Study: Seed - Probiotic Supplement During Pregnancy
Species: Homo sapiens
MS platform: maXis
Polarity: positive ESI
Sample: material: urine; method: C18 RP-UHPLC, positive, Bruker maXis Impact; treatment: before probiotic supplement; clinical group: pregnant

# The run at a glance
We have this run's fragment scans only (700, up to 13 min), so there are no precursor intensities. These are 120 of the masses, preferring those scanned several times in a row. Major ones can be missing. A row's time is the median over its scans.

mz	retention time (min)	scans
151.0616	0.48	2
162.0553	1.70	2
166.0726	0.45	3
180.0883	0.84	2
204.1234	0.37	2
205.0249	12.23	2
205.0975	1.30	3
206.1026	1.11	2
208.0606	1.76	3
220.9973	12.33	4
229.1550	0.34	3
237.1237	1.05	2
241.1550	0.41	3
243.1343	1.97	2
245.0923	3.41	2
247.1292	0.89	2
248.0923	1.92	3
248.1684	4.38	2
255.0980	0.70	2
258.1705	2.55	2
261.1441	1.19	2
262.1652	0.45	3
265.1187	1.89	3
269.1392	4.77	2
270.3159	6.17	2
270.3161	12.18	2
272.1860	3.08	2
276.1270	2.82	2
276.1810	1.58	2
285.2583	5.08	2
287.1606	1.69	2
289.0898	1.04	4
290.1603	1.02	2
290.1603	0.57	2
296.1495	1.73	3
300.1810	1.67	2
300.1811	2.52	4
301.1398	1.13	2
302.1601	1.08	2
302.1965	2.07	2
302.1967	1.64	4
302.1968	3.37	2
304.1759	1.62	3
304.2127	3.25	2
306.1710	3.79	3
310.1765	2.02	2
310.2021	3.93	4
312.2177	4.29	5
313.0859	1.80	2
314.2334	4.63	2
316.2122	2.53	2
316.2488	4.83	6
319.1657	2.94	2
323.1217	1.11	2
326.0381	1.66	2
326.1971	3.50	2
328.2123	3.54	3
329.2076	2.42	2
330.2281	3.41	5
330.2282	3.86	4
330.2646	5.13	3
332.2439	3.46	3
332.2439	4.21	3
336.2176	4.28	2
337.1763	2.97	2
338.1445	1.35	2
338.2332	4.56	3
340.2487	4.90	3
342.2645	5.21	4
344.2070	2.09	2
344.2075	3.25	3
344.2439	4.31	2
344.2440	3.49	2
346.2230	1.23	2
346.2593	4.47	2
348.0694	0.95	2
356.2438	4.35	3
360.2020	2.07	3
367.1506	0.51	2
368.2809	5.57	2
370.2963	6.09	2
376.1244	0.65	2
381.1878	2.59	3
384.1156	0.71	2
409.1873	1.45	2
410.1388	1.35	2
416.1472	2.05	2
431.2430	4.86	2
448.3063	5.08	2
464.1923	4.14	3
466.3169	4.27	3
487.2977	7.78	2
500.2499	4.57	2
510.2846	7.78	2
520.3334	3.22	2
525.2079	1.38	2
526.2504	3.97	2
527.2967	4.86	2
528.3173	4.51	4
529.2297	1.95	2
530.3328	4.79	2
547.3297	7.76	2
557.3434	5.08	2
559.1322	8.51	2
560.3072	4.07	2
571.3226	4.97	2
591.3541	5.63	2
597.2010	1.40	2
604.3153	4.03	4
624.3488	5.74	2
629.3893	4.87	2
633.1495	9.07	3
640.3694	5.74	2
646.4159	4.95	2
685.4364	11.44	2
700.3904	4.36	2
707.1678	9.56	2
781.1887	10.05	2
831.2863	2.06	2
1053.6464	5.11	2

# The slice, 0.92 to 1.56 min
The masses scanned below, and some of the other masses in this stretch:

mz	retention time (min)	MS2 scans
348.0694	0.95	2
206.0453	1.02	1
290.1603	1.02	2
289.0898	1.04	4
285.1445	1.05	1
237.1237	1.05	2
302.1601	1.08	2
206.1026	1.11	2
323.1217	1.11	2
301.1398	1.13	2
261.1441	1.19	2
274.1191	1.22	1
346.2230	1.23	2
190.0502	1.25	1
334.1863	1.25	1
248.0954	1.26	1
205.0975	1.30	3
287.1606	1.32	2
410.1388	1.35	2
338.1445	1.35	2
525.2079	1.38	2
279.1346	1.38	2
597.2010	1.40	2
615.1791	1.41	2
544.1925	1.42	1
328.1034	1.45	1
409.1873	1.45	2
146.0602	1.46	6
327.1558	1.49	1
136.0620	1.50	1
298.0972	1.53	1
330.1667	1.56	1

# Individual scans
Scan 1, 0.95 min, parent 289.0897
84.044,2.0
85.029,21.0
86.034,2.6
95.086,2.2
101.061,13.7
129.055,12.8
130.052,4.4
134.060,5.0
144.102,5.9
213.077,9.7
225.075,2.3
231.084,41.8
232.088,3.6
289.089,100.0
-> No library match. Formula: undetermined. By mass alone: 134.060 C8H8NO+, 129.055 C6H9O3+, 95.086 C7H11+, 85.029 C4H5O2+.

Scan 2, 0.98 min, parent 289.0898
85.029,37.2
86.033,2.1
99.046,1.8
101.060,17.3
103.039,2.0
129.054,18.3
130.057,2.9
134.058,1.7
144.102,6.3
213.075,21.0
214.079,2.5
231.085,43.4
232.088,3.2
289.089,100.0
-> Best ion formula, uncertain: C10H18NaO8+.
Annotated peaks: 85.029 C4H5O2+; 101.060 C5H9O2+; 103.039 C4H7O3+; 129.054 C6H9O3+; 213.075 C8H14NaO5+ (C2H4O3 lost); 231.085 C8H16NaO6+ (C2H2O2 lost); 289.089 precursor

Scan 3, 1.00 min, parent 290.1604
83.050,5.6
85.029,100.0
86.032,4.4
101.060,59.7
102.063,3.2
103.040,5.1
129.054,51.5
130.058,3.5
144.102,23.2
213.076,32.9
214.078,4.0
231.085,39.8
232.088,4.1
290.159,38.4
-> Tentatively the lipid CAR 6:1;O2 (C13H23NO6, [M+H]+).
Annotated peaks: 83.050 C5H7O+; 85.029 C4H5O2+; 101.060 C5H9O2+; 103.040 C4H7O3+; 129.054 C6H9O3+; 144.102 C7H14NO2+; 213.076 C10H13O5+; 290.159 precursor

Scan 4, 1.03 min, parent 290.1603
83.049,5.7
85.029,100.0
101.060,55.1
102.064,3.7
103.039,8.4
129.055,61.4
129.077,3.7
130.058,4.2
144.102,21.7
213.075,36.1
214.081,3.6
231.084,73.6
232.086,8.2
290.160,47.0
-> Lipid: CAR 6:1;O2 (C13H23NO6, [M+H]+).
Annotated peaks: 83.049 C5H7O+; 85.029 C4H5O2+; 101.060 C5H9O2+; 103.039 C4H7O3+; 129.055 C6H9O3+; 144.102 C7H14NO2+; 290.160 precursor

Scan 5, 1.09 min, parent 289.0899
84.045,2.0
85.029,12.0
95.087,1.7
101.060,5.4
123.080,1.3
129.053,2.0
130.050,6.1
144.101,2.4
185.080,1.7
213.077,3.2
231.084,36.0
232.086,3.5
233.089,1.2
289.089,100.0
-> Best ion formula, uncertain: C10H18NaO8+.
Annotated peaks: 85.029 C4H5O2+; 101.060 C5H9O2+; 129.053 C4H10NaO3+; 185.080 C7H14NaO4+; 213.077 C10H13O5+; 231.084 C8H16NaO6+ (C2H2O2 lost); 289.089 precursor

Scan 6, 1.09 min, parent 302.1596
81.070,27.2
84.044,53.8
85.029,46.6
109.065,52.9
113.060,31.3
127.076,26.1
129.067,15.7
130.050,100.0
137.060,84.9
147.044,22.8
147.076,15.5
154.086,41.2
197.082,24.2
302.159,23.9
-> acylcarnitine; CAR 7:2;O2; C14H23NO6; [M+H]+.
Annotated peaks: 81.070 C6H9+; 84.044 C4H6NO+; 85.029 C4H5O2+; 109.065 C7H9O+; 113.060 C6H9O2+; 127.076 C7H11O2+; 130.050 C5H8NO3+; 137.060 C8H9O2+; 147.044 C9H7O2+; 154.086 C8H12NO2+; 197.082 C10H13O4+; 302.159 precursor

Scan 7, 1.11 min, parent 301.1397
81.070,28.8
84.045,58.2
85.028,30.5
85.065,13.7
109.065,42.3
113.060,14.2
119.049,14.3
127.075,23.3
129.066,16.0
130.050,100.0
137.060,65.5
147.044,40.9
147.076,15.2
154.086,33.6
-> Ion C13H21N2O6+, likely [M+H]+ of C13H20N2O6; structure open.
Annotated peaks: 81.070 C6H9+; 84.045 C4H6NO+; 85.028 C4H5O2+; 85.065 C5H9O+; 109.065 C7H9O+; 113.060 C6H9O2+; 119.049 C8H7O+; 127.075 C7H11O2+; 129.066 C5H9N2O2+; 130.050 C5H8NO3+; 137.060 C8H9O2+; 147.044 C9H7O2+; 147.076 C5H11N2O3+; 154.086 C8H12NO2+

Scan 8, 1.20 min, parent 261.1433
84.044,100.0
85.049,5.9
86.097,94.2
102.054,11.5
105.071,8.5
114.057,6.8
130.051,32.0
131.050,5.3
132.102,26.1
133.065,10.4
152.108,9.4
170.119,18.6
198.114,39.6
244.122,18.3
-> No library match. Formula: undetermined. By mass alone: 132.102 C6H14NO2+, 86.097 C5H12N+, 84.044 C4H6NO+. Possible markers: 86.097 (leucine or isoleucine immonium), 84.044 (glutamate or glutamine fragment).

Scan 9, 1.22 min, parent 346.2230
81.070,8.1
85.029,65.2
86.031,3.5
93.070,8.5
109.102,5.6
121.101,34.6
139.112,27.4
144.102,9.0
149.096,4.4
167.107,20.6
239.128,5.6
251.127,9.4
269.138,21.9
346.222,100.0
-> Fragments are those of a acylcarnitine. Mass fits CAR 10:1;O2, C17H31NO6, as [M+H]+.
Annotated peaks: 81.070 C6H9+; 85.029 C4H5O2+; 93.070 C7H9+; 109.102 C8H13+; 121.101 C9H13+; 139.112 C9H15O+; 144.102 C7H14NO2+; 149.096 C10H13O+; 167.107 C10H15O2+; 251.127 C14H19O4+; 269.138 C14H21O5+; 346.222 precursor

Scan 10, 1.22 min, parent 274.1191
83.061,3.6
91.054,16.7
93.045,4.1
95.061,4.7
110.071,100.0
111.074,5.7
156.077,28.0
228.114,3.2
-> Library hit: c1nc[nH]c1CC(NC(=O)Cc1ccccc1)C(=O)O; C14H15N3O3; [M+H]+.
Annotated peaks: 83.061 C4H7N2+; 91.054 C7H7+ benzyl/tropylium; 93.045 C5H5N2+; 95.061 C5H7N2+; 110.071 C5H8N3+ histidine immonium; 156.077 C6H10N3O2+; 228.114 C13H14N3O+ (CH2O2 lost)

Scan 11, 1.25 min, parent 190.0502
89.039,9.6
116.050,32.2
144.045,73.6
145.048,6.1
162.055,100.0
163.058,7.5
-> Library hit: Kynurenic acid; C10H7NO3; [M+H]+; O=C(O)c1cc(=O)c2ccccc2[nH]1. Could also be 1-oxo-1,2-dihydroisoquinoline-3-carboxylic acid (O=C(O)c1cc2ccccc2c(=O)[nH]1).
Annotated peaks: 89.039 C7H5+; 116.050 C8H6N+ (C2H2O3 lost); 144.045 C9H6NO+ (CH2O2 lost); 162.055 C9H8NO2+ (CO lost)

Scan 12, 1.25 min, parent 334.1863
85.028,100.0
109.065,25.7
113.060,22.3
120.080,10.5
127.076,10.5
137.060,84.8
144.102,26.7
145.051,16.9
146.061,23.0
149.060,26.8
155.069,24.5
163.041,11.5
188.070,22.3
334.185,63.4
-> Best ion formula, uncertain: C15H28NO7+.
Annotated peaks: 85.028 C4H5O2+; 109.065 C7H9O+; 113.060 C6H9O2+; 120.080 C8H10N+; 127.076 C7H11O2+; 137.060 C8H9O2+; 144.102 C7H14NO2+; 146.061 C9H8NO+; 149.060 C9H9O2+; 334.185 precursor

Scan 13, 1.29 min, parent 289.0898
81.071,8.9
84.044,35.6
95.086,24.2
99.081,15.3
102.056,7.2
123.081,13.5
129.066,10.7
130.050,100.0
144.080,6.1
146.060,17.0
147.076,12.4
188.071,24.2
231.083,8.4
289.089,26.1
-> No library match. Formula: undetermined. By mass alone: 130.050 C5H8NO3+, 129.066 C5H9N2O2+, 123.081 C8H11O+, 99.081 C6H11O+, 95.086 C7H11+, 84.044 C4H6NO+. Possible markers: 84.044 (glutamate or glutamine fragment).

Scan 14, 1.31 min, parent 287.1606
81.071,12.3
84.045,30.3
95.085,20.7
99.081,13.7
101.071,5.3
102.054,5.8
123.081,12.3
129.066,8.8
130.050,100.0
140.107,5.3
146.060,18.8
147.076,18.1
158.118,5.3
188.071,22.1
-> Ion C13H23N2O5+, likely [M+H]+ of C13H22N2O5; structure open. Class: Carboxylic acids and derivatives.
Annotated peaks: 81.071 C6H9+; 84.045 C4H6NO+; 95.085 C7H11+; 99.081 C6H11O+; 101.071 C4H9N2O+; 102.054 C4H8NO2+; 123.081 C8H11O+; 129.066 C5H9N2O2+; 130.050 C5H8NO3+; 140.107 C8H14NO+; 146.060 C9H8NO+; 147.076 C5H11N2O3+; 158.118 C8H16NO2+; 188.071 C11H10NO2+

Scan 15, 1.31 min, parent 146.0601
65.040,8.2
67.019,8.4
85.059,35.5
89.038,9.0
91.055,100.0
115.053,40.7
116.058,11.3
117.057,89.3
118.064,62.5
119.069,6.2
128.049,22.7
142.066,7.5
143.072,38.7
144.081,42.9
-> Composition C9H8NO+; not identified further. May be an in-source fragment.

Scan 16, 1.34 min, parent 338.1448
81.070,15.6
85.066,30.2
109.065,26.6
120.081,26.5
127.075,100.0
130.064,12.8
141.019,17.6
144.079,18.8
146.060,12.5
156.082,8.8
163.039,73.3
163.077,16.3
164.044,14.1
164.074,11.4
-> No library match. Formula: undetermined. By mass alone: 127.075 C7H11O2+, 120.081 C8H10N+, 109.065 C7H9O+, 81.070 C6H9+. Possible markers: 120.081 (phenylalanine immonium).

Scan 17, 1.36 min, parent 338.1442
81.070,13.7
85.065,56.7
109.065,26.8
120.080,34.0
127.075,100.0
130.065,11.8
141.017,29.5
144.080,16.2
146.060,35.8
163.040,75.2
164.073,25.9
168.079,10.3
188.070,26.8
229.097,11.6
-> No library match. Formula: undetermined. By mass alone: 130.065 C9H8N+, 127.075 C7H11O2+, 109.065 C7H9O+, 85.065 C5H9O+, 81.070 C6H9+.

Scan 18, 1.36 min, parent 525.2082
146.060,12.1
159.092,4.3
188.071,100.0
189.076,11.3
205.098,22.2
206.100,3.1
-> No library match. Candidate ion formulas, none certain: C24H33N2O11+ 0.55. If C24H33N2O11+: assigned ions: 205.098 C11H13N2O2+, 188.071 C11H10NO2+, 159.092 C10H11N2+, 146.060 C9H8NO+.

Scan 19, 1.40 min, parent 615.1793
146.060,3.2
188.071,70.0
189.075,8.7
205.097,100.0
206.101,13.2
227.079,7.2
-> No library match. Formula: undetermined.

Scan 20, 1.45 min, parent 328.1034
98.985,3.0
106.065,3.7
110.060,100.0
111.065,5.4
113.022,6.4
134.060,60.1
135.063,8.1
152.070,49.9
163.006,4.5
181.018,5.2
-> [M+H]+ of C14H17NO8; a weak lead is CC(=O)Nc1ccccc1OC1OC(C(=O)O)C(O)C(O)C1O or something close to it.
Candidates for C14H17NO8 [M+H]+, with the chance of each: CC(=O)Nc1ccccc1OC1OC(C(=O)O)C(O)C(O)C1O (33%); Acetaminophen glucuronide, CC(=O)Nc1ccc(OC2OC(C(=O)O)C(O)C(O)C2O)cc1 (11%); CC(=O)Nc1ccc(OC(=O)C2OC(O)C(O)C(O)C2O)cc1 (4%); something else (52%)
Annotated peaks: 110.060 C6H8NO+; 134.060 C8H8NO+; 152.070 C8H10NO2+

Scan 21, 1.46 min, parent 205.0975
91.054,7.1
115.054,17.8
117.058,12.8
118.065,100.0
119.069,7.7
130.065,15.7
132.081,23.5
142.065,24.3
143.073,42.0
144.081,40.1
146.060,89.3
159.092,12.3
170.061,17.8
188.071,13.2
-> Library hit: Tryptophan; C11H12N2O2; [M+H]+; NC(Cc1c[nH]c2ccccc12)C(=O)O. Regioisomers cannot be ruled out by MS2.
Annotated peaks: 91.054 C7H7+; 115.054 C9H7+ (C2H6N2O2 lost); 117.058 C8H7N+•; 118.065 C8H8N+ (C3H5NO2 lost); 130.065 C9H8N+ indolylmethyl (quinolinium); 132.081 C9H10N+ (C2H3NO2 lost); 142.065 C10H8N+ (CH5NO2 lost); 143.073 C10H9N+•; 144.081 C10H10N+ (CH3NO2 lost); 146.060 C9H8NO+ (C2H5NO lost); 159.092 C10H11N2+ tryptophan immonium; 170.061 C11H8NO+ (H2O + NH3 lost); 188.071 C11H10NO2+ (NH3 lost)

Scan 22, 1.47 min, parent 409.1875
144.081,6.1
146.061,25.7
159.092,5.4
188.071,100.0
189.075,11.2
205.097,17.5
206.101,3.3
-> Composition C22H25N4O4+; not identified further.
Annotated peaks: 144.081 C10H10N+; 146.061 C9H8NO+; 159.092 C10H11N2+; 188.071 C11H10NO2+; 205.097 C11H13N2O2+

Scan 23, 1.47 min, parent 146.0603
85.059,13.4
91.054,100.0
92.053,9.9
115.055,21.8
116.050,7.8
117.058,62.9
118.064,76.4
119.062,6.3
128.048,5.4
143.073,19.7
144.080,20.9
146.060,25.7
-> Composition C9H8NO+; not identified further. A better scan would help confirm this.
Annotated peaks: 91.054 C7H7+ (C2HNO lost); 116.050 C8H6N+ (CH2O lost); 117.058 C8H7N+•; 118.064 C8H8N+ (CO lost); 146.060 precursor

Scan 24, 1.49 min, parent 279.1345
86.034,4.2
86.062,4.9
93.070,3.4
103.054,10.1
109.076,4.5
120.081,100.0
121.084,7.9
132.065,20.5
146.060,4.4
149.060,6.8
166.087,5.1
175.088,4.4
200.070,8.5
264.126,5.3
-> Ion C14H19N2O4+, likely [M+H]+ of C14H18N2O4; structure open.
Annotated peaks: 103.054 C8H7+; 109.076 C6H9N2+; 120.081 C8H10N+; 132.065 C5H10NO3+; 146.060 C9H8NO+; 149.060 C9H9O2+; 166.087 C9H12NO2+; 175.088 C10H11N2O+; 200.070 C12H10NO2+

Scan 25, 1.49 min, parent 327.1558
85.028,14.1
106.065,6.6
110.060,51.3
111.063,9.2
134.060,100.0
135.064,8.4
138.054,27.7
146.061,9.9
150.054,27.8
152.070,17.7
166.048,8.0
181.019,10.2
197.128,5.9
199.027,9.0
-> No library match. Candidate ion formulas, none certain: C15H23N2O6+ 0.17. By mass alone: 134.060 C8H8NO+, 110.060 C6H8NO+, 106.065 C7H8N+, 85.028 C4H5O2+.

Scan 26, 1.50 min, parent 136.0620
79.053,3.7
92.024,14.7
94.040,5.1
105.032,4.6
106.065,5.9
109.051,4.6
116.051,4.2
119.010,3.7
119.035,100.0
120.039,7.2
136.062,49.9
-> Composition C5H6N5+; not identified further.
Annotated peaks: 92.024 C4H2N3+ (CH4N2 lost); 94.040 C4H4N3+ (CH2N2 lost); 109.051 C4H5N4+ (HCN lost); 119.035 C5H3N4+ (NH3 lost); 136.062 precursor

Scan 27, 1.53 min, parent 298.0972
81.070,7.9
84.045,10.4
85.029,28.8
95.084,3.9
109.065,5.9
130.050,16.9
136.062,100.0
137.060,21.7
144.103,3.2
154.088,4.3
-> [M+H]+ of C11H15N5O3S; a weak lead is 5'-methylthioadenosine, CSCC1OC(n2cnc3c(N)ncnc32)C(O)C1O or something close to it.
Candidates for C11H15N5O3S [M+H]+, with the chance of each: 5'-methylthioadenosine, CSCC1OC(n2cnc3c(N)ncnc32)C(O)C1O (22%); CCSC1OC(n2cnc3c(N)ncnc32)C(O)C1O (in silico) (3%); something else (75%)
Annotated peaks: 81.070 C6H9+; 84.045 C4H6NO+; 85.029 C4H5O2+; 109.065 C7H9O+; 130.050 C5H8NO3+; 136.062 C5H6N5+; 137.060 C8H9O2+

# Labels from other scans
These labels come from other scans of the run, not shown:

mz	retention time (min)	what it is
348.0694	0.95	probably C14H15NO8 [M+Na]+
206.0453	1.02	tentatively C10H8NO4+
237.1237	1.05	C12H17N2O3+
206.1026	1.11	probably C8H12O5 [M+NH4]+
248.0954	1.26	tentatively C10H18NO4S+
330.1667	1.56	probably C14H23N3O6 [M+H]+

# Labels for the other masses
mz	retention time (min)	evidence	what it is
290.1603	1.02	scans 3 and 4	CAR 6:1;O2, C13H23NO6 [M+H]+
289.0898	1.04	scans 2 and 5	tentatively C10H18NaO8+
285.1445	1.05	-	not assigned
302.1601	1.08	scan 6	CAR 7:2;O2, C14H23NO6 [M+H]+
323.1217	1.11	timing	probably [M+Na]+ of the molecule that gives 301.1398 (C13H20N2O6)
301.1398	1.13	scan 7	probably C13H20N2O6 [M+H]+
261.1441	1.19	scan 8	not assigned
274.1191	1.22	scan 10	putatively O=C(Cc1ccccc1)NC(Cc1cnc[nH]1)C(=O)O, C14H15N3O3 [M+H]+
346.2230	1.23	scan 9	CAR 10:1;O2, C17H31NO6 [M+H]+
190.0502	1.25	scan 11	putatively Kynurenic acid or an isomer, C10H7NO3 [M+H]+
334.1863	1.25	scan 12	tentatively C15H28NO7+
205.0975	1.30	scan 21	putatively Tryptophan, C11H12N2O2 [M+H]+
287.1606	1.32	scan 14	probably C13H22N2O5 [M+H]+
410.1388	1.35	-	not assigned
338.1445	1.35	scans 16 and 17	not assigned
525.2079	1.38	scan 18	not assigned
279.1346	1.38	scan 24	probably C14H18N2O4 [M+H]+
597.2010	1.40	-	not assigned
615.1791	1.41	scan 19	not assigned
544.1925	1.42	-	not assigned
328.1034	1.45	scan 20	tentatively CC(=O)Nc1ccccc1OC1OC(C(=O)O)C(O)C(O)C1O or an isomer, C14H17NO8 [M+H]+
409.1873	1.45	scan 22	C22H25N4O4+
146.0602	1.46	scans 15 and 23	probably C9H8NO+
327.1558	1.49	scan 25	not assigned
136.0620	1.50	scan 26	C5H6N5+
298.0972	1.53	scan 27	tentatively 5'-methylthioadenosine or an isomer, C11H15N5O3S [M+H]+

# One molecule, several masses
- At 1.13 min, 2 masses probably come from one molecule, C13H20N2O6: 301.1398 [M+H]+ and 323.1217 [M+Na]+.